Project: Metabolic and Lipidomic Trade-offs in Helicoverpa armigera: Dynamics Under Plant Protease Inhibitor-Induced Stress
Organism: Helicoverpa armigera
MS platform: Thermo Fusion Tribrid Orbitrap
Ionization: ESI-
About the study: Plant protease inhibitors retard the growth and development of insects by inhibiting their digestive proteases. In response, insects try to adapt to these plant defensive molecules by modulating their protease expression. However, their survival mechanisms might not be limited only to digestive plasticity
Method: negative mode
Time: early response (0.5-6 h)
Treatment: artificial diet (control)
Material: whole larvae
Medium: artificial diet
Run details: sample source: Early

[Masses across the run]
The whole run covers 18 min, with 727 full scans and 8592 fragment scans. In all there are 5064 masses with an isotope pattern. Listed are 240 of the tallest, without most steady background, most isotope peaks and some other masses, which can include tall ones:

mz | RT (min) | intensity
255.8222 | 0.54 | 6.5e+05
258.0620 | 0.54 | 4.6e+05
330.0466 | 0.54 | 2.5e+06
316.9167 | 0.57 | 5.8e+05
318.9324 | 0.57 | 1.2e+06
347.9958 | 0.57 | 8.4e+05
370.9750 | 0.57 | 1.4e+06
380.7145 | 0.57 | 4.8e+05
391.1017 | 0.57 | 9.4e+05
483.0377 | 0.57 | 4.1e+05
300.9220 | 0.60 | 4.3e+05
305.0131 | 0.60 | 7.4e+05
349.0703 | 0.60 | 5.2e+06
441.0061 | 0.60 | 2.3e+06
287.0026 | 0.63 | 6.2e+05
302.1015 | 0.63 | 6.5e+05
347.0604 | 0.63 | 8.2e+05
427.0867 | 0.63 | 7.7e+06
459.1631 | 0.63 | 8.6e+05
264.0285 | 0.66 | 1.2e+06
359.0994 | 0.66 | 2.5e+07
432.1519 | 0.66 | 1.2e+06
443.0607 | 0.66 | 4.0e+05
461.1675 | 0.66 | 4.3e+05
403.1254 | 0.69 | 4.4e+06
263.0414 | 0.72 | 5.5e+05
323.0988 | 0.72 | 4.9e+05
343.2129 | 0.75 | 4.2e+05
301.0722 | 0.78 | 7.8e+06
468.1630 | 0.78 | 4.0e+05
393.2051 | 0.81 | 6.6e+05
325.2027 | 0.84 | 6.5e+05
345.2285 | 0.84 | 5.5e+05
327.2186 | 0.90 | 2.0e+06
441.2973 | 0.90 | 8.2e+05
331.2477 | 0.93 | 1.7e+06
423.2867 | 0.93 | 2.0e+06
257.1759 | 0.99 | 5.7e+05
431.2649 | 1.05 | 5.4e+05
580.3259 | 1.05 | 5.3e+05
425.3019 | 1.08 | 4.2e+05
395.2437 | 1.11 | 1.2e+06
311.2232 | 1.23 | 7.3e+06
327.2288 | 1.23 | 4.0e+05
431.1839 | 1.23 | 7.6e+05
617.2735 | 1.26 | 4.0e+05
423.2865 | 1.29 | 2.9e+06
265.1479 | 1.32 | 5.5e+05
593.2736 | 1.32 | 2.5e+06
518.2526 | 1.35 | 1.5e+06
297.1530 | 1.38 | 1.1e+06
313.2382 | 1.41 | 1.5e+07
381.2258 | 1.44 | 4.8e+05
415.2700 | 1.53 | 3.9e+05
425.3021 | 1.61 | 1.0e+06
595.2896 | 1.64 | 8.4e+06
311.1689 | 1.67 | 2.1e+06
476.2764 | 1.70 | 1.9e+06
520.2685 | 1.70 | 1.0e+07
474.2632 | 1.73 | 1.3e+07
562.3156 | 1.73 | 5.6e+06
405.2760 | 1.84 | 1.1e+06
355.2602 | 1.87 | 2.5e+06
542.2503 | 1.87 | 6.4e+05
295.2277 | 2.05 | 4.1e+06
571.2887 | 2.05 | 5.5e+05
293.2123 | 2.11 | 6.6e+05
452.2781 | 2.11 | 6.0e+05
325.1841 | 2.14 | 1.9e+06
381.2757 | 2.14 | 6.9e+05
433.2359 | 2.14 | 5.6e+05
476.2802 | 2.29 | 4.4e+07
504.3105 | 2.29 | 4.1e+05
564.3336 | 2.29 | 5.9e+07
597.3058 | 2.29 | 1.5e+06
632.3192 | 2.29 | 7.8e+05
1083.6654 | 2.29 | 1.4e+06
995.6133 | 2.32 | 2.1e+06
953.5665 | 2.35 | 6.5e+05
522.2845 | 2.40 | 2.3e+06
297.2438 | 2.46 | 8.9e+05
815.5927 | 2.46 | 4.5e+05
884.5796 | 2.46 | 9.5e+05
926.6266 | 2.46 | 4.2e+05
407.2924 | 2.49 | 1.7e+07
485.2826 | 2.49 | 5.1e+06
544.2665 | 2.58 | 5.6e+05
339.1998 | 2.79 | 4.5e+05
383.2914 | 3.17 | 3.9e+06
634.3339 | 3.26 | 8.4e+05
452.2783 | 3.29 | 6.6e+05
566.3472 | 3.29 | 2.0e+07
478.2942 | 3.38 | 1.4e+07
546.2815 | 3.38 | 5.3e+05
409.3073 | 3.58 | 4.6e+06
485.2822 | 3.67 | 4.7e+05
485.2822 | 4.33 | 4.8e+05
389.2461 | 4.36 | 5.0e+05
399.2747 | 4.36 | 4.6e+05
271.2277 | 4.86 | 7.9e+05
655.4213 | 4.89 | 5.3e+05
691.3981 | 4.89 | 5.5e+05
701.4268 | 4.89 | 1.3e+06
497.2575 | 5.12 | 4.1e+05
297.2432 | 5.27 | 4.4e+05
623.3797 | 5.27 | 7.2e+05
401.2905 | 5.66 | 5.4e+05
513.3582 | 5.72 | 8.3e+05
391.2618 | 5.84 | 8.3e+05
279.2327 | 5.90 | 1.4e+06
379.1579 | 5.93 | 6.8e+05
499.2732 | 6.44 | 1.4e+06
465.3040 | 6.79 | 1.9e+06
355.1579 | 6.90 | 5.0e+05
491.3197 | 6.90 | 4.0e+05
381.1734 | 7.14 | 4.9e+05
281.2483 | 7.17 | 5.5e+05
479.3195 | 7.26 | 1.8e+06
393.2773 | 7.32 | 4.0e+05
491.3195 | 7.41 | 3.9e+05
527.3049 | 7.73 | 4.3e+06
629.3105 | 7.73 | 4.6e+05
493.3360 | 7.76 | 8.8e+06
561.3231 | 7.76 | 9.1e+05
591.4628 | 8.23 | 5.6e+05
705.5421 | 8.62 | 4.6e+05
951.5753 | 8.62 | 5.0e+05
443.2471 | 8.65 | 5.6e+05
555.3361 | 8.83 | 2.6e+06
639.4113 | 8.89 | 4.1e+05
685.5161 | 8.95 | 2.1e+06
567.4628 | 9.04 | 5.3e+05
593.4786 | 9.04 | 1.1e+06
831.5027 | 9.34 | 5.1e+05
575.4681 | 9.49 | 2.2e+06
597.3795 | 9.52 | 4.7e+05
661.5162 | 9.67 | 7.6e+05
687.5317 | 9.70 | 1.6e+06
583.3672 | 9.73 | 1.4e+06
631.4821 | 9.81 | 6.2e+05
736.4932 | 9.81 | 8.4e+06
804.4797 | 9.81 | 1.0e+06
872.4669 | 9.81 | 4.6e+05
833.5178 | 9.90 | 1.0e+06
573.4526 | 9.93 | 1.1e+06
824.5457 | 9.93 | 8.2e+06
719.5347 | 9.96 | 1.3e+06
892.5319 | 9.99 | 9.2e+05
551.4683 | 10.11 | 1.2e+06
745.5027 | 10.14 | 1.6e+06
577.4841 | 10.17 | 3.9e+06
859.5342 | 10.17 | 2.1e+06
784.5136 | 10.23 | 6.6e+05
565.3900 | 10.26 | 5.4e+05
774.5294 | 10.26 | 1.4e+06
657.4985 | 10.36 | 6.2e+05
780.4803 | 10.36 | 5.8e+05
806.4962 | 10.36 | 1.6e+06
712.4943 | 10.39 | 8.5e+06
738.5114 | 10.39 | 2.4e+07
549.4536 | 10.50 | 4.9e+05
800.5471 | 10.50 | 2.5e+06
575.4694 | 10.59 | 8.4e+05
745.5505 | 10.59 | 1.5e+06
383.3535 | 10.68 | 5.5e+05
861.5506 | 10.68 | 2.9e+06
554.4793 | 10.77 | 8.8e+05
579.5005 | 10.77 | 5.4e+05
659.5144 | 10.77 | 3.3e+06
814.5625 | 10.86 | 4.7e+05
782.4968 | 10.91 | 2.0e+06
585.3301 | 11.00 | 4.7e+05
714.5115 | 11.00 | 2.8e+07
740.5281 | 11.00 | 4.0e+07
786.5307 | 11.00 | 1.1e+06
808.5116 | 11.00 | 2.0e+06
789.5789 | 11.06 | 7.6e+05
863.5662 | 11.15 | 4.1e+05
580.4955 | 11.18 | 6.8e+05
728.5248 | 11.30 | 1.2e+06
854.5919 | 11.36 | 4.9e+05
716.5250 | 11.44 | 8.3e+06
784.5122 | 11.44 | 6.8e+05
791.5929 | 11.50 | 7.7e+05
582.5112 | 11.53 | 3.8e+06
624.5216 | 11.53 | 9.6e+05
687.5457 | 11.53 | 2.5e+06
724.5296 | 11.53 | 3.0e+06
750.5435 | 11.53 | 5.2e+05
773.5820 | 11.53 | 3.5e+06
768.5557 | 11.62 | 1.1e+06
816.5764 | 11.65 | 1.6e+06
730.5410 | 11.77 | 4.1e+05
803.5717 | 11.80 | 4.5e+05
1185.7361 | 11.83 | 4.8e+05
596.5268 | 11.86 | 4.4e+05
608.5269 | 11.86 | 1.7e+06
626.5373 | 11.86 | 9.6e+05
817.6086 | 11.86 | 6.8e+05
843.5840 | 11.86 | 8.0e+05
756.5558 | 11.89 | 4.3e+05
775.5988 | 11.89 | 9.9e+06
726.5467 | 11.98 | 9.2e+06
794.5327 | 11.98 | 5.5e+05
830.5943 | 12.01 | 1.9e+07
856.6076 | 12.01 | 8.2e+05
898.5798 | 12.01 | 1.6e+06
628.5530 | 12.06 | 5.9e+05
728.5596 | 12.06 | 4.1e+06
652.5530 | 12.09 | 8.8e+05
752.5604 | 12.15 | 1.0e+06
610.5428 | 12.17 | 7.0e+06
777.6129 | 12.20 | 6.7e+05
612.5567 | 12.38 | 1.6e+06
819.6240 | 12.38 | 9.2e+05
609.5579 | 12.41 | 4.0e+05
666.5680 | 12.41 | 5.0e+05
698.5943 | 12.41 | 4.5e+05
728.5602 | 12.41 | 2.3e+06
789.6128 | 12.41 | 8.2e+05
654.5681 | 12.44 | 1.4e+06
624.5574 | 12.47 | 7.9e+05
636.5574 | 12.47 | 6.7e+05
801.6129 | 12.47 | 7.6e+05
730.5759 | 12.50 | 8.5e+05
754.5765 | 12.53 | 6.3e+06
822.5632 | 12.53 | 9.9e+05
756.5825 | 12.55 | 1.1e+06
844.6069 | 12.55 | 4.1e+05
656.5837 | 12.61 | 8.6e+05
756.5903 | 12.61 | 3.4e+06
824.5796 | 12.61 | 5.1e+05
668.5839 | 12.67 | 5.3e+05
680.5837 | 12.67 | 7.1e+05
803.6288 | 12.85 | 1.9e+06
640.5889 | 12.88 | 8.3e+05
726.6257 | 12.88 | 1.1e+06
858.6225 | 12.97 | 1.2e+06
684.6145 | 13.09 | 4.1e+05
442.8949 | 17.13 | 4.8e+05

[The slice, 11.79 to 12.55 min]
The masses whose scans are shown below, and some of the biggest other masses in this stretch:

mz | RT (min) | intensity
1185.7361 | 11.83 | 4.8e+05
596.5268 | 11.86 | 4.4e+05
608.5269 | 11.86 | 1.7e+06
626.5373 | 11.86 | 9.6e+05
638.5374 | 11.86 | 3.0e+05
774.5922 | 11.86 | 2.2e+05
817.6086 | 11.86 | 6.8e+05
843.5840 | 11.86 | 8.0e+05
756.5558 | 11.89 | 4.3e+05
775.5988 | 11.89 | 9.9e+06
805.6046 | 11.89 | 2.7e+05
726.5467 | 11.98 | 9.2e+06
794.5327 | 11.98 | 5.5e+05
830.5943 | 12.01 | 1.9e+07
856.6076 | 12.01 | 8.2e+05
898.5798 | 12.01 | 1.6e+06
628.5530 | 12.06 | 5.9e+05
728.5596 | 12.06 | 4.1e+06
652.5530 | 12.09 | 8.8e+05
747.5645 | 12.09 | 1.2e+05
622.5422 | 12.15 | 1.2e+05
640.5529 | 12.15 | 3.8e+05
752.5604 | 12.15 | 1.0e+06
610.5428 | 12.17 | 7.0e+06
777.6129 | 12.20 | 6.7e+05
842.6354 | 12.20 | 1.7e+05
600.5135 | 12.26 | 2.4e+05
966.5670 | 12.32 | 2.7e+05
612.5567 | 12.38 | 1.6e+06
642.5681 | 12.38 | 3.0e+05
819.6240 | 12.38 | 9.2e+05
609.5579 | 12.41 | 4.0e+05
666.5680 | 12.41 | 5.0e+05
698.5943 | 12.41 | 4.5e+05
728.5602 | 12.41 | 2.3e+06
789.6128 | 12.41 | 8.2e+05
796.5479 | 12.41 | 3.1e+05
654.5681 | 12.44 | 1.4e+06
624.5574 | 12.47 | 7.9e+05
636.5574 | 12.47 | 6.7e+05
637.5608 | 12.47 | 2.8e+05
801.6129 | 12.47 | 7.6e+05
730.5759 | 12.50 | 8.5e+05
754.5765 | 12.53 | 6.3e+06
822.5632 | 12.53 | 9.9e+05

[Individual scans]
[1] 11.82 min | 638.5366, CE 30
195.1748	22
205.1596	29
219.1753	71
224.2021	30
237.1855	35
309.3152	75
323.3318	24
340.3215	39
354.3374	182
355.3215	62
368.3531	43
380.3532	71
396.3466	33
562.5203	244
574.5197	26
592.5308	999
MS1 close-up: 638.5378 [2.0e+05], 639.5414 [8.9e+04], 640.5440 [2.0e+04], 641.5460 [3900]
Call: Ion formula C38H72NO6-; adduct and structure open. Class: Fatty Acyls.
Peak assignments:
219.1753 C15H23O-
309.3152 C21H41O-
354.3374 C22H44NO2-
355.3215 C22H43O3-
368.3531 C23H46NO2-
380.3532 C24H46NO2-
562.5203 C36H68NO3-
592.5308 C37H70NO4-

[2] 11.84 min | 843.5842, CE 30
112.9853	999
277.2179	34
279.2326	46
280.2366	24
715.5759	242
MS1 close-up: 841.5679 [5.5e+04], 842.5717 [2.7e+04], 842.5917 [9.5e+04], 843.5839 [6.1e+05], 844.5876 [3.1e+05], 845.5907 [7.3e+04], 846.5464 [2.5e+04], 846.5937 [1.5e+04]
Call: Ion formula C43H85N2NaO10P-; adduct and structure open. This ion alone may not settle the call.
Peak assignments:
112.9853 C2H2NaO4-
279.2326 C18H31O2-

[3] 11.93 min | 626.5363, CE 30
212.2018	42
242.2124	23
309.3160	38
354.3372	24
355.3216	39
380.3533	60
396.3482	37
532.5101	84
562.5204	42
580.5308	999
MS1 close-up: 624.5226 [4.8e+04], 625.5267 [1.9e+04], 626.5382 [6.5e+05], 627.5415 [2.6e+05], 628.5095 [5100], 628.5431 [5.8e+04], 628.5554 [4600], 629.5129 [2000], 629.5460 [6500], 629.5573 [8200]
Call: Ion formula C37H72NO6-; adduct and structure open. Class: Organooxygen compounds.
Peak assignments:
212.2018 C13H26NO-
380.3533 C24H46NO2-
532.5101 C35H66NO2-
562.5204 C36H68NO3-
580.5308 C36H70NO4-

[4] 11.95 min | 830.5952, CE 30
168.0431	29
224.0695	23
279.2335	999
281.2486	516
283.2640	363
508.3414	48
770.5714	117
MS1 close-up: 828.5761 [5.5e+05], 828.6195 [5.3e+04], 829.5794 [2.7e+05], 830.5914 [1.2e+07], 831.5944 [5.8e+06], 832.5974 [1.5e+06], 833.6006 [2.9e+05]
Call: [M+HCOO]- of PC 36:2, C44H84NO8P (rule-based lipid annotation). Only the total of carbons and double bonds is known.
Peak assignments:
279.2335 C18H31O2-
281.2486 C18H33O2-
283.2640 C18H35O2-
508.3414 C25H51NO7P-
770.5714 C43H81NO8P-

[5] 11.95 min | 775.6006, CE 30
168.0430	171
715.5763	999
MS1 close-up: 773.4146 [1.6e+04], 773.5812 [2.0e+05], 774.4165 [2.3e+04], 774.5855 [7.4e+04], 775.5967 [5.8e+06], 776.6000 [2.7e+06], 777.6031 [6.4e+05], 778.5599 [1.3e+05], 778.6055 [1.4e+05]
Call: [M+HCOO]- of SM 36:1;O2, C41H83N2O6P.
Peak assignments:
168.0430 C4H11NO4P-
715.5763 C40H80N2O6P-

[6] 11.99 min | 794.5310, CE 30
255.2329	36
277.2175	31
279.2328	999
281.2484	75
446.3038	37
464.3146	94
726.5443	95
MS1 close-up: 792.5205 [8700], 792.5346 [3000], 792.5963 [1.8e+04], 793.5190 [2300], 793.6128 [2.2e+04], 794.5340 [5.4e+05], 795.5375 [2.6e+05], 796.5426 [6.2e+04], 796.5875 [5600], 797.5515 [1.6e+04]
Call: [M-H+HCOONa]- of PE O-36:3, C41H78NO7P. This ion alone may not settle the call.
Peak assignments:
279.2328 C18H31O2-
281.2484 C18H33O2-
464.3146 C23H47NO6P-

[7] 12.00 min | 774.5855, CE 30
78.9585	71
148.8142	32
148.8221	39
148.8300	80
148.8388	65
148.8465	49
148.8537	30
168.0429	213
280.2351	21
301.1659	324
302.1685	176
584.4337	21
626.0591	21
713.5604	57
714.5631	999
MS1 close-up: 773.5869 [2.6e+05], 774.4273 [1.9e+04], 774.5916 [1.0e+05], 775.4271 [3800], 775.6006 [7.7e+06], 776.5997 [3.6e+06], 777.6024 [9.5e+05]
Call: Ion formula C42H82N2O8P-; adduct and structure open. The selected precursor is its M+1 isotope peak.

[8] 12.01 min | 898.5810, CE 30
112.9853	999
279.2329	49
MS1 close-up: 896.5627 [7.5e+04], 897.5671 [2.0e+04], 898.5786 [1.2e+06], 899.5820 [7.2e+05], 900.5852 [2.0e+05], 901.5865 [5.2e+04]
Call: Comes out with scan 4, and together they fit one molecule, C44H84NO8P, as [M+HCOO]- there and [M+HCOO+HCOONa]- here. So this ion is probably C46H86NNaO12P-.
Peak assignments:
112.9853 C2H2NaO4-
279.2329 C18H31O2-

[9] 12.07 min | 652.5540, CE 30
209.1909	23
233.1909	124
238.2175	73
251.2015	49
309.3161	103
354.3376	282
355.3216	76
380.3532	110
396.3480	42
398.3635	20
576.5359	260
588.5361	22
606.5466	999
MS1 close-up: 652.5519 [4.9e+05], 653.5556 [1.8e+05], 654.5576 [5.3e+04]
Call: Ion formula C39H74NO6-; adduct and structure open.
Peak assignments:
233.1909 C16H25O-
238.2175 C15H28NO-
251.2015 C16H27O2-
309.3161 C21H41O-
354.3376 C22H44NO2-
355.3216 C22H43O3-
380.3532 C24H46NO2-
396.3480 C24H46NO3-
576.5359 C37H70NO3-
606.5466 C38H72NO4-

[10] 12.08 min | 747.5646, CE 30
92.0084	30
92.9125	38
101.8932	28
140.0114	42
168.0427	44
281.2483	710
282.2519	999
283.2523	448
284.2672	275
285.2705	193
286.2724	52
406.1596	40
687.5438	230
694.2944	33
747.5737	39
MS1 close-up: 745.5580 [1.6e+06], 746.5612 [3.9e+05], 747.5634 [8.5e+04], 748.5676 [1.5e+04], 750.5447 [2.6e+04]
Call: [M+HCOO]- of SM 34:1;O2, C39H79N2O6P (rule-based lipid annotation).
Peak assignments:
140.0114 C2H7NO4P-
168.0427 C4H11NO4P-
281.2483 C18H33O2-
687.5438 C38H76N2O6P-
747.5737 C40H80N2O8P- precursor

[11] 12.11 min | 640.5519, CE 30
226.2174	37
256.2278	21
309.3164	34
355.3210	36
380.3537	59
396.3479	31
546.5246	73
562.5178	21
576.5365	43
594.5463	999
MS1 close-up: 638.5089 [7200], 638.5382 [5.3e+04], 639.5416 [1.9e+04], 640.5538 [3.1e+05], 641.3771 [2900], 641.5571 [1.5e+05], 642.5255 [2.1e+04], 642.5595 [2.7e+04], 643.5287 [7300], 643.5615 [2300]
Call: Ion formula C38H74NO6-; adduct and structure open.
Peak assignments:
380.3537 C24H46NO2-
546.5246 C36H68NO2-
576.5365 C37H70NO3-
594.5463 C37H72NO4-

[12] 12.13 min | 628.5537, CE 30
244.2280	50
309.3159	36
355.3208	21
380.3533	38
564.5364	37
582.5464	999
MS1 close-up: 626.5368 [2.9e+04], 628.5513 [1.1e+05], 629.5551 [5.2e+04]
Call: Ion formula C37H74NO6-; adduct and structure open. Class: Sphingolipids.
Peak assignments:
244.2280 C14H30NO2-
582.5464 C36H72NO4-

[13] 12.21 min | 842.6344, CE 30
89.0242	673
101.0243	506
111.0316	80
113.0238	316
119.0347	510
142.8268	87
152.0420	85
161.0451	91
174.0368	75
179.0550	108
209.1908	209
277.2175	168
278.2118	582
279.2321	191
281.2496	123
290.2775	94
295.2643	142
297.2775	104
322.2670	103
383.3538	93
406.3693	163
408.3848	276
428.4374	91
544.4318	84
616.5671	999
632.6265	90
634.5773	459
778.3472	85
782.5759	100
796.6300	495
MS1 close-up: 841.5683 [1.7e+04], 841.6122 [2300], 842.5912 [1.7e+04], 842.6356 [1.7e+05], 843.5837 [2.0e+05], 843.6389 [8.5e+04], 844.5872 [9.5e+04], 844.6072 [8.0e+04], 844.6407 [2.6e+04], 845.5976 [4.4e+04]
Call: Ion formula C47H88NO11-; adduct and structure open.
Peak assignments:
89.0242 C3H5O3-
101.0243 C4H5O3-
113.0238 C5H5O3-
119.0347 C4H7O4-
161.0451 C6H9O5-
179.0550 C6H11O6-
209.1908 C14H25O-
277.2175 C18H29O2-
278.2118 C17H28NO2-
279.2321 C18H31O2-
281.2496 C18H33O2-
295.2643 C19H35O2-
322.2670 C24H34-•
383.3538 C24H47O3-
406.3693 C26H48NO2-
408.3848 C26H50NO2-
616.5671 C40H74NO3-
634.5773 C40H76NO4-
782.5759 C44H80NO10-
796.6300 C46H86NO9-

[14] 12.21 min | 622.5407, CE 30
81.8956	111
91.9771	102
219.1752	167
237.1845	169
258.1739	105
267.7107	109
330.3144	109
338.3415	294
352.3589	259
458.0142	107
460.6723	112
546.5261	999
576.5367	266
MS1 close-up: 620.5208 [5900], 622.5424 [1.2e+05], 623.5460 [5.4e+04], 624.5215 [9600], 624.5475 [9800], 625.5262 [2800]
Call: Ion formula C38H72NO5-; adduct and structure open. Class: Fatty Acyls.
Peak assignments:
219.1752 C15H23O-
338.3415 C22H44NO-
352.3589 C23H46NO-
546.5261 C36H68NO2-
576.5367 C37H70NO3-

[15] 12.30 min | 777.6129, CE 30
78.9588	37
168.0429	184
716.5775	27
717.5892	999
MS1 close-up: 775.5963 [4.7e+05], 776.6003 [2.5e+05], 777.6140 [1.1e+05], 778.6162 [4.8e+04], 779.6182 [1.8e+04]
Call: [M+HCOO]- of SM 36:0;O2, C41H85N2O6P.
Peak assignments:
168.0429 C4H11NO4P-
717.5892 C40H82N2O6P-

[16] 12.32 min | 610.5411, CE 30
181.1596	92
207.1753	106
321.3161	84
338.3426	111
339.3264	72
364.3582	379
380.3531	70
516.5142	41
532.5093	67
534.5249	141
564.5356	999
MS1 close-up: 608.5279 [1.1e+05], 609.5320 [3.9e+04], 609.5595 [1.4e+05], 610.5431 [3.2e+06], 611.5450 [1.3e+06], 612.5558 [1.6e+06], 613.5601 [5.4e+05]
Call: Ion formula C37H72NO5-; adduct and structure open. Class: Sphingolipids.
Peak assignments:
181.1596 C12H21O-
207.1753 C14H23O-
321.3161 C22H41O-
338.3426 C22H44NO-
339.3264 C22H43O2-
364.3582 C24H46NO-
380.3531 C24H46NO2-
516.5142 C35H66NO-
532.5093 C35H66NO2-
534.5249 C35H68NO2-
564.5356 C36H70NO3-

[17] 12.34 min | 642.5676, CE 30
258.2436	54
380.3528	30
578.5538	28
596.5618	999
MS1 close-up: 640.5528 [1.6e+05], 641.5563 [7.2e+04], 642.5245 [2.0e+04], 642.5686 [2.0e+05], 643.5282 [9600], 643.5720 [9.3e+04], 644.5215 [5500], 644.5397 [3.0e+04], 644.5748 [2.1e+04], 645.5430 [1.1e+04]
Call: Ion formula C38H76NO6-; adduct and structure open. Class: Sphingolipids.
Peak assignments:
258.2436 C15H32NO2-
596.5618 C37H74NO4-

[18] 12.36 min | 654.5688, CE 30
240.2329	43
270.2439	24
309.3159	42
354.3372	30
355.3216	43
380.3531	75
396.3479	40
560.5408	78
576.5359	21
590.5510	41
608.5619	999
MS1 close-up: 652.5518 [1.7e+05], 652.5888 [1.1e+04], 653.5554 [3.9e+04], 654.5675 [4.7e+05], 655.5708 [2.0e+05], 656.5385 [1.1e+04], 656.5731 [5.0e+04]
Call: Ion formula C39H76NO6-; adduct and structure open.
Peak assignments:
240.2329 C15H30NO-
309.3159 C21H41O-
355.3216 C22H43O3-
380.3531 C24H46NO2-
560.5408 C37H70NO2-
590.5510 C38H72NO3-
608.5619 C38H74NO4-

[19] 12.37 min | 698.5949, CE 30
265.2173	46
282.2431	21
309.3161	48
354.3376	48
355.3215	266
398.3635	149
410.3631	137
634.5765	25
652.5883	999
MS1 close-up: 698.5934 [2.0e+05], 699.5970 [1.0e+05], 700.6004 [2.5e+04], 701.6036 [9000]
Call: Ion formula C41H80NO7-; adduct and structure open. Class: Sphingolipids.
Peak assignments:
265.2173 C17H29O2-
309.3161 C21H41O-
354.3376 C22H44NO2-
355.3215 C22H43O3-
398.3635 C24H48NO3-
410.3631 C25H48NO3-
652.5883 C40H78NO5-

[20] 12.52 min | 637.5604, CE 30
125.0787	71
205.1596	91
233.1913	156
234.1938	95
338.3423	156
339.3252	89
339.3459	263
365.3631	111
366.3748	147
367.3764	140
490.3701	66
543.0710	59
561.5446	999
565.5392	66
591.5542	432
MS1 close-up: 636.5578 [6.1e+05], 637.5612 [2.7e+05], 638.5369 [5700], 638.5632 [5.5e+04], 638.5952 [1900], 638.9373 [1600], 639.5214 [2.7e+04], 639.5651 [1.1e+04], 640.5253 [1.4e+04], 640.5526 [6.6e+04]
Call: Ion formula C39H74NO5-; adduct and structure open. The selected precursor is its M+1 isotope peak.

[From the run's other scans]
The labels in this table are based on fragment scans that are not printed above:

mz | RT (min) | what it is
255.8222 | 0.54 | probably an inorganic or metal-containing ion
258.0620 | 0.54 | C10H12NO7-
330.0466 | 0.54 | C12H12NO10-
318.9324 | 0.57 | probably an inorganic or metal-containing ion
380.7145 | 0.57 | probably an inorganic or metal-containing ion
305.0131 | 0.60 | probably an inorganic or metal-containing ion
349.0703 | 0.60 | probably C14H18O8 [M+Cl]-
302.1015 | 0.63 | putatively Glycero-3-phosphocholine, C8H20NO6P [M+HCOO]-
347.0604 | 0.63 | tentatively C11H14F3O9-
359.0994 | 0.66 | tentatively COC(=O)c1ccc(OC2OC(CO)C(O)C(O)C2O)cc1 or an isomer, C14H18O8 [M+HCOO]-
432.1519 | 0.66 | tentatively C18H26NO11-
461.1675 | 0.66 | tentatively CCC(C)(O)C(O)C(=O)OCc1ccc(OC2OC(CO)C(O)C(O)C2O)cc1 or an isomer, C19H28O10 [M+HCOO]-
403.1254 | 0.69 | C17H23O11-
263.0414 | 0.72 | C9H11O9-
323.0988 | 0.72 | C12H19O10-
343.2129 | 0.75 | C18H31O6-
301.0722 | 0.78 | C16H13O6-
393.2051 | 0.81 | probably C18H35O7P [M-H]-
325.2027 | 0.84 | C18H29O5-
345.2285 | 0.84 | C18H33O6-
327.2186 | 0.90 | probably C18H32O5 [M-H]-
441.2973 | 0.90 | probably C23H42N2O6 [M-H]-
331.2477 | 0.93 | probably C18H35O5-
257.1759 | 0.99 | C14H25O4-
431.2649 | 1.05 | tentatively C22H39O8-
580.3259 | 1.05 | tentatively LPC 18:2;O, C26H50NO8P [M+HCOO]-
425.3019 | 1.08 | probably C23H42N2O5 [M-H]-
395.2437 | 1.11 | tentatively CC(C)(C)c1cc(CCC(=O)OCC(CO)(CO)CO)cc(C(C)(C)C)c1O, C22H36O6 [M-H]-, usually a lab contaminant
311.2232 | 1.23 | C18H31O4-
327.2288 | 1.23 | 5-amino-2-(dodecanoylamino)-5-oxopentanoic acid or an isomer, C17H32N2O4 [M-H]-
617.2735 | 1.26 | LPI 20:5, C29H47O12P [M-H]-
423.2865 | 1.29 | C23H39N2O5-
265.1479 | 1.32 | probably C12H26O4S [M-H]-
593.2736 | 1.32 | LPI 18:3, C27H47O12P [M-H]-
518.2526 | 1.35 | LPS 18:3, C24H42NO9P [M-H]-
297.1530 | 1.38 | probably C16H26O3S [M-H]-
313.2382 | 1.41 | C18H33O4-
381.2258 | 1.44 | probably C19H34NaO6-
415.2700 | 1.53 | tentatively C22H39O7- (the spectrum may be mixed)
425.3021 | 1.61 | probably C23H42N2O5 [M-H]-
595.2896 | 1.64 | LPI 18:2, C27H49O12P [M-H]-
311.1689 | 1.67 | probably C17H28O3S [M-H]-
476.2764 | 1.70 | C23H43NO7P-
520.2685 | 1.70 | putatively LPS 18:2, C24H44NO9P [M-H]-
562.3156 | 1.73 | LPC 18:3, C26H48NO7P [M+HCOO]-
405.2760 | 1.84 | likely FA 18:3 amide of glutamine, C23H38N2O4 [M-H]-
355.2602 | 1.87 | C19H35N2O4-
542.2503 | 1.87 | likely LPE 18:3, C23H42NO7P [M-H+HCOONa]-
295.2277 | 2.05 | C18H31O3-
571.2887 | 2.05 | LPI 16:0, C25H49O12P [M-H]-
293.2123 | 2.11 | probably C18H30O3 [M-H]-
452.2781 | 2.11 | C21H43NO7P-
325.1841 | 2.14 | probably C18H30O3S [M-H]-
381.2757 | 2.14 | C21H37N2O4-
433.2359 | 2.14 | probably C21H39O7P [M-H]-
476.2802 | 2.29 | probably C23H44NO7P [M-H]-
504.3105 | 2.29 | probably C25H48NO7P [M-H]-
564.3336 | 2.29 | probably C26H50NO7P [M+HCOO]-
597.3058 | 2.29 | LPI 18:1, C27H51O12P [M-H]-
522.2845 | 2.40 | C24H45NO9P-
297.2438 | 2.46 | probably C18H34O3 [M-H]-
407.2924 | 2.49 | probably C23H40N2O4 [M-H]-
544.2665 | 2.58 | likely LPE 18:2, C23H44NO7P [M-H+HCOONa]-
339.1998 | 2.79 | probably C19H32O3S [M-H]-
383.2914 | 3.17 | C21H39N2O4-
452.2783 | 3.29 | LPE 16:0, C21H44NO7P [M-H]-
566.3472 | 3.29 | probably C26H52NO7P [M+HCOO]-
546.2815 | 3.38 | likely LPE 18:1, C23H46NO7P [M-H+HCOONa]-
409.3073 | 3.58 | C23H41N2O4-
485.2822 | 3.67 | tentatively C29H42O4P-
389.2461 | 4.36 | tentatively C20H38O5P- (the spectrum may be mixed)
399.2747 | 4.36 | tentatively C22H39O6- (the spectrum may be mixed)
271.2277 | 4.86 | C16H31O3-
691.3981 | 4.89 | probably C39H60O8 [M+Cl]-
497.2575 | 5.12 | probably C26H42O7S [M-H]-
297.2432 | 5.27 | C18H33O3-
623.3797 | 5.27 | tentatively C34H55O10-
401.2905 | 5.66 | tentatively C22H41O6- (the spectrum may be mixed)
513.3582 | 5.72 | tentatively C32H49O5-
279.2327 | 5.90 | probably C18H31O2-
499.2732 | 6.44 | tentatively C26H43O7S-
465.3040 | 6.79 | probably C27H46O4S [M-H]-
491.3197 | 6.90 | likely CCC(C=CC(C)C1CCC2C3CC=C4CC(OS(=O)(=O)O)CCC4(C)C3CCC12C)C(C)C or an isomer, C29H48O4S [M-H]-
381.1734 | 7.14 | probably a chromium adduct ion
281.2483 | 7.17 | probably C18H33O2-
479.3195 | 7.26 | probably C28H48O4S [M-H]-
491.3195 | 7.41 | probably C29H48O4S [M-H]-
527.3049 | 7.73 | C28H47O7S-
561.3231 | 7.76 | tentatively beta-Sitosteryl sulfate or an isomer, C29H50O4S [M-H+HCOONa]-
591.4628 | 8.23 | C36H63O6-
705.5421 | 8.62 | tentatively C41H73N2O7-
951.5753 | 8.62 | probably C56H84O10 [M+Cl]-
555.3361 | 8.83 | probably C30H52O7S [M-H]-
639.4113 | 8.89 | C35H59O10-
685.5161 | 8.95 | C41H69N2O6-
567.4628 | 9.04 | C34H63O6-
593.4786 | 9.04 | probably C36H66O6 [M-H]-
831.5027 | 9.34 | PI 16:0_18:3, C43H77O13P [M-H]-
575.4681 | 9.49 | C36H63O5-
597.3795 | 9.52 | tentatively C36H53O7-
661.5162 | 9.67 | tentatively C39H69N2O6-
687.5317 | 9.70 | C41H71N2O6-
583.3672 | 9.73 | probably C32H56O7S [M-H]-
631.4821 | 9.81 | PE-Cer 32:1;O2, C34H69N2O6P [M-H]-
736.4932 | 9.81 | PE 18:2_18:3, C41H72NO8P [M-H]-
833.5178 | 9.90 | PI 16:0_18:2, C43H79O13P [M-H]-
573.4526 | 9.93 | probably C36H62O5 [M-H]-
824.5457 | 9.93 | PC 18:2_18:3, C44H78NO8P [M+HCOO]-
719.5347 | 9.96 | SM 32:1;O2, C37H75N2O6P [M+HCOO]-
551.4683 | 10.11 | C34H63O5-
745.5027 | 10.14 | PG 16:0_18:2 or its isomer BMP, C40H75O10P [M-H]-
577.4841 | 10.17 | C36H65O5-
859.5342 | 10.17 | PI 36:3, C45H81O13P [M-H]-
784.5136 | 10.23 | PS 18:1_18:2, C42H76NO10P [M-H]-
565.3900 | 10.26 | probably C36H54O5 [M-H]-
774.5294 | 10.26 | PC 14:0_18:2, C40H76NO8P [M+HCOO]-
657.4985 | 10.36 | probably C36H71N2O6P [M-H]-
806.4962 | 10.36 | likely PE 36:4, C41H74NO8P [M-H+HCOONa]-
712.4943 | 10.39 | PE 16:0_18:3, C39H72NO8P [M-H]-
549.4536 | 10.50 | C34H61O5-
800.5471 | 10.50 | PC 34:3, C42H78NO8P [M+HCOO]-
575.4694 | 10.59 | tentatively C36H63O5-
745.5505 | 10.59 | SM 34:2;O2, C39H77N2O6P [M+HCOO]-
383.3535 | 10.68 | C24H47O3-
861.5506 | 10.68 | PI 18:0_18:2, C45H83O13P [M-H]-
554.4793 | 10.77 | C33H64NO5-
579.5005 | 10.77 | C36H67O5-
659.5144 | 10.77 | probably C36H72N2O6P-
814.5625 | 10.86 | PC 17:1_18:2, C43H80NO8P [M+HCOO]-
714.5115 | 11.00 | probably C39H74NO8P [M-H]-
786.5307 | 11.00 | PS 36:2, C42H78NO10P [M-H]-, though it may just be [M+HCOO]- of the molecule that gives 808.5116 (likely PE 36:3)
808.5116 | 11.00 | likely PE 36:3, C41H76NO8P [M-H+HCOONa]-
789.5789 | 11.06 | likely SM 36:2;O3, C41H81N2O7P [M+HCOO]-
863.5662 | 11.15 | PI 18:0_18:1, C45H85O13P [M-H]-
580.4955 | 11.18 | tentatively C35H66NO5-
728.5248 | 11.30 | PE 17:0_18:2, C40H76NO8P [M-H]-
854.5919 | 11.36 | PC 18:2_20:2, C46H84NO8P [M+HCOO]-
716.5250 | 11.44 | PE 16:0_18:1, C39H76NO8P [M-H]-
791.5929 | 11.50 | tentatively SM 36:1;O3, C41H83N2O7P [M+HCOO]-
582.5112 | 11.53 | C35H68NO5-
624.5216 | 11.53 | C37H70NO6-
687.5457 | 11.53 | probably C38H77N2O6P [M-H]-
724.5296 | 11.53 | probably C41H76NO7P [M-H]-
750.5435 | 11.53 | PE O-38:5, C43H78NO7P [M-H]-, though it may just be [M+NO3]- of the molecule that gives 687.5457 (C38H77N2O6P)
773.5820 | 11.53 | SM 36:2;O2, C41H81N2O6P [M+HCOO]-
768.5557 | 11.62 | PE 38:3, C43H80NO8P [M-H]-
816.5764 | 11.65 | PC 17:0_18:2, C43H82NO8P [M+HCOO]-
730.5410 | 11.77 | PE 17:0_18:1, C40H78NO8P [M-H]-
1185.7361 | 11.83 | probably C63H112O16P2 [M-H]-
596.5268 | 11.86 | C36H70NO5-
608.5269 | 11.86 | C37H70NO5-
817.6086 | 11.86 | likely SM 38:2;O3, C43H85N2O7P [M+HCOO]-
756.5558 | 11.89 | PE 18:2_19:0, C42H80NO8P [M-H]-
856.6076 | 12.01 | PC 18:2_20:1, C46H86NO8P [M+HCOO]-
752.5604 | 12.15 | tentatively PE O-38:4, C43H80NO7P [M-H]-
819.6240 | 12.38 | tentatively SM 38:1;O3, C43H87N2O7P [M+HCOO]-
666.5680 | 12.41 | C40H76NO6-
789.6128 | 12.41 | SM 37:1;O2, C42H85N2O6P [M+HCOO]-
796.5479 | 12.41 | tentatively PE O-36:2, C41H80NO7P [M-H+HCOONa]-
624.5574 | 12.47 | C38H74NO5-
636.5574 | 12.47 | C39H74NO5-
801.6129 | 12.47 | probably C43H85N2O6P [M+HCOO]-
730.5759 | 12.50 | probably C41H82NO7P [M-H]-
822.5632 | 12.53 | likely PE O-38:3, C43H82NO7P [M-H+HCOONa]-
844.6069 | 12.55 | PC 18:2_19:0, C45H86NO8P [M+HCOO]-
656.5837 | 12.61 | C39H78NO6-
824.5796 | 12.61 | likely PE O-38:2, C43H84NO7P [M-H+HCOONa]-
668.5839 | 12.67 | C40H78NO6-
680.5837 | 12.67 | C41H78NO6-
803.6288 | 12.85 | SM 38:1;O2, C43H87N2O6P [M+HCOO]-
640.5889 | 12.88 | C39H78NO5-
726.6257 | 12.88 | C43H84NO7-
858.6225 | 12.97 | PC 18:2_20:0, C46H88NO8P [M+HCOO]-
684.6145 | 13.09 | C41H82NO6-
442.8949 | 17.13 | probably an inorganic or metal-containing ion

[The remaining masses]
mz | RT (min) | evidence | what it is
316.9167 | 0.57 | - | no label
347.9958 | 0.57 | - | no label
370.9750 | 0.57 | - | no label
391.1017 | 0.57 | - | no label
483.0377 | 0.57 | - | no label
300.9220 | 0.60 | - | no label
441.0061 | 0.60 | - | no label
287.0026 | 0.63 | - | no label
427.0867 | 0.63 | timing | probably [M+HCOO+HCOONa]- of the molecule that gives 359.0994 (tentatively COC(=O)c1ccc(OC2OC(CO)C(O)C(O)C2O)cc1 or an isomer)
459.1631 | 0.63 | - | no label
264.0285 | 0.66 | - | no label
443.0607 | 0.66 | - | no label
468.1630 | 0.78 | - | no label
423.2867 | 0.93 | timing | probably [M-H-H2O]- of the molecule that gives 441.2973 (C23H42N2O6)
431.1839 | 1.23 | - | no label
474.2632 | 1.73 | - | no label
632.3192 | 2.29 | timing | probably [M+HCOO+HCOONa]- of the molecule that gives 564.3336 (C26H50NO7P)
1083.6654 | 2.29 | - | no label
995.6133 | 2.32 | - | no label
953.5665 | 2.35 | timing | probably [2M-H]- of the molecule that gives 476.2802 (C23H44NO7P)
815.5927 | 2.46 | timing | probably [2M-H]- of the molecule that gives 407.2924 (C23H40N2O4)
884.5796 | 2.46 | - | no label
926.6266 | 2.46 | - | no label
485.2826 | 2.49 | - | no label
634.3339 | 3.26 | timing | probably [M+HCOO+HCOONa]- of the molecule that gives 566.3472 (C26H52NO7P)
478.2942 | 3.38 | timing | probably [M-H]- of the molecule that gives 546.2815 (likely LPE 18:1)
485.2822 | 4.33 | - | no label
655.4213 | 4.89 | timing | probably [M-H]- of the molecule that gives 691.3981 (C39H60O8)
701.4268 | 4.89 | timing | probably [M+HCOO]- of the molecule that gives 691.3981 (C39H60O8)
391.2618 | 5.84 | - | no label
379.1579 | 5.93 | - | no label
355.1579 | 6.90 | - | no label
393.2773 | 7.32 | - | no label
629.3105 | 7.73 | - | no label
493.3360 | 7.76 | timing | probably [M-H]- of the molecule that gives 561.3231 (tentatively beta-Sitosteryl sulfate or an isomer)
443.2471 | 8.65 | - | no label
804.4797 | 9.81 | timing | probably [M-H+HCOONa]- of the molecule that gives 736.4932 (PE 18:2_18:3)
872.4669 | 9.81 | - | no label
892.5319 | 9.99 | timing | probably [M+HCOO+HCOONa]- of the molecule that gives 824.5457 (PC 18:2_18:3)
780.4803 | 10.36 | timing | probably [M-H+HCOONa]- of the molecule that gives 712.4943 (PE 16:0_18:3)
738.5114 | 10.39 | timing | probably [M-H]- of the molecule that gives 806.4962 (likely PE 36:4)
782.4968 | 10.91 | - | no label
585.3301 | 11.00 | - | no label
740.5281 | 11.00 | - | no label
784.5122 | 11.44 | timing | probably [M-H+HCOONa]- of the molecule that gives 716.5250 (PE 16:0_18:1)
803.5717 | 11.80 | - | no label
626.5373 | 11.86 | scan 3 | C37H72NO6-
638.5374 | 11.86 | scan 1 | C38H72NO6-
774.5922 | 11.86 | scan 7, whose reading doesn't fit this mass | no label
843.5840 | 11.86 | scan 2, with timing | probably [M+HCOO+HCOONa]- of the molecule that gives 775.5988 (SM 36:1;O2)
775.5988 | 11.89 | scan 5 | SM 36:1;O2, C41H83N2O6P [M+HCOO]-
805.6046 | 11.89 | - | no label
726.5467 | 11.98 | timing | probably [M-H]- of the molecule that gives 794.5327 (likely PE O-36:3)
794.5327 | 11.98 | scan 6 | likely PE O-36:3, C41H78NO7P [M-H+HCOONa]-
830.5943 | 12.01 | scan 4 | PC 36:2, C44H84NO8P [M+HCOO]-
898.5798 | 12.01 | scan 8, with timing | probably [M+HCOO+HCOONa]- of the molecule that gives 830.5943 (PC 36:2)
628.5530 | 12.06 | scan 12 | C37H74NO6-
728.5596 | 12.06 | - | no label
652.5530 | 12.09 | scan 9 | C39H74NO6-
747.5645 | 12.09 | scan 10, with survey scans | probably an isotope peak of 744.5558, and not the ion that its scan alone suggests
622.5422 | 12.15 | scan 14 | C38H72NO5-
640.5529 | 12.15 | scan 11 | C38H74NO6-
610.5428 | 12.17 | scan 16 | C37H72NO5-
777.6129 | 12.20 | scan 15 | SM 36:0;O2, C41H85N2O6P [M+HCOO]-
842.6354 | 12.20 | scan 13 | C47H88NO11-
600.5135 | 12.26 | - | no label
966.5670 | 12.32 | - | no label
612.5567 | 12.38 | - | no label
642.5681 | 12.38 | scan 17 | C38H76NO6-
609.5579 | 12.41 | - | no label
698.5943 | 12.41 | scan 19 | C41H80NO7-
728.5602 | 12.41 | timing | probably [M-H]- of the molecule that gives 796.5479 (tentatively PE O-36:2)
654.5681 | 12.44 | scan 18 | C39H76NO6-
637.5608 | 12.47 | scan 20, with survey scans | probably an isotope peak of 636.5574
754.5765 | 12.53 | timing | probably [M-H]- of the molecule that gives 822.5632 (likely PE O-38:3)
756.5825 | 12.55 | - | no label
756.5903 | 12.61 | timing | probably [M-H]- of the molecule that gives 824.5796 (likely PE O-38:2)

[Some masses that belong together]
- At 0.66 min, 2 masses probably come from one molecule, tentatively COC(=O)c1ccc(OC2OC(CO)C(O)C(O)C2O)cc1 or an isomer (C14H18O8): 359.0994 [M+HCOO]- and 427.0867 [M+HCOO+HCOONa]-.
- At 0.90 min, 2 masses probably come from one molecule, C23H42N2O6: 441.2973 [M-H]- and 423.2867 [M-H-H2O]-.
- At 2.29 min, 2 masses probably come from one molecule, C26H50NO7P: 564.3336 [M+HCOO]- and 632.3192 [M+HCOO+HCOONa]-.
- At 2.29 min, 2 masses probably come from one molecule, C23H44NO7P: 476.2802 [M-H]- and 953.5665 [2M-H]-.
- At 2.49 min, 2 masses probably come from one molecule, C23H40N2O4: 407.2924 [M-H]- and 815.5927 [2M-H]-.
- At 3.29 min, 2 masses probably come from one molecule, C26H52NO7P: 566.3472 [M+HCOO]- and 634.3339 [M+HCOO+HCOONa]-.
- At 3.38 min, 2 masses probably come from one molecule, likely LPE 18:1 (C23H46NO7P): 546.2815 [M-H+HCOONa]- and 478.2942 [M-H]-.
- At 4.89 min, 3 masses probably come from one molecule, C39H60O8: 691.3981 [M+Cl]-, 655.4213 [M-H]- and 701.4268 [M+HCOO]-.
- At 7.76 min, 2 masses probably come from one molecule, tentatively beta-Sitosteryl sulfate or an isomer (C29H50O4S): 561.3231 [M-H+HCOONa]- and 493.3360 [M-H]-.
- At 9.81 min, 2 masses probably come from one molecule, PE 18:2_18:3 (C41H72NO8P): 736.4932 [M-H]- and 804.4797 [M-H+HCOONa]-.
- At 9.93 min, 2 masses probably come from one molecule, PC 18:2_18:3 (C44H78NO8P): 824.5457 [M+HCOO]- and 892.5319 [M+HCOO+HCOONa]-.
- At 10.36 min, 2 masses probably come from one molecule, likely PE 36:4 (C41H74NO8P): 806.4962 [M-H+HCOONa]- and 738.5114 [M-H]-.
- At 10.39 min, 2 masses probably come from one molecule, PE 16:0_18:3 (C39H72NO8P): 712.4943 [M-H]- and 780.4803 [M-H+HCOONa]-.
- At 11.44 min, 2 masses probably come from one molecule, PE 16:0_18:1 (C39H76NO8P): 716.5250 [M-H]- and 784.5122 [M-H+HCOONa]-.
- At 11.89 min, 2 masses probably come from one molecule, SM 36:1;O2 (C41H83N2O6P): 775.5988 [M+HCOO]- and 843.5840 [M+HCOO+HCOONa]-.
- At 11.98 min, 2 masses probably come from one molecule, likely PE O-36:3 (C41H78NO7P): 794.5327 [M-H+HCOONa]- and 726.5467 [M-H]-.
- At 12.01 min, 2 masses probably come from one molecule, PC 36:2 (C44H84NO8P): 830.5943 [M+HCOO]- and 898.5798 [M+HCOO+HCOONa]-.
- At 12.41 min, 2 masses probably come from one molecule, tentatively PE O-36:2 (C41H80NO7P): 796.5479 [M-H+HCOONa]- and 728.5602 [M-H]-.
- At 12.53 min, 2 masses probably come from one molecule, likely PE O-38:3 (C43H82NO7P): 822.5632 [M-H+HCOONa]- and 754.5765 [M-H]-.
- At 12.61 min, 2 masses probably come from one molecule, likely PE O-38:2 (C43H84NO7P): 824.5796 [M-H+HCOONa]- and 756.5903 [M-H]-.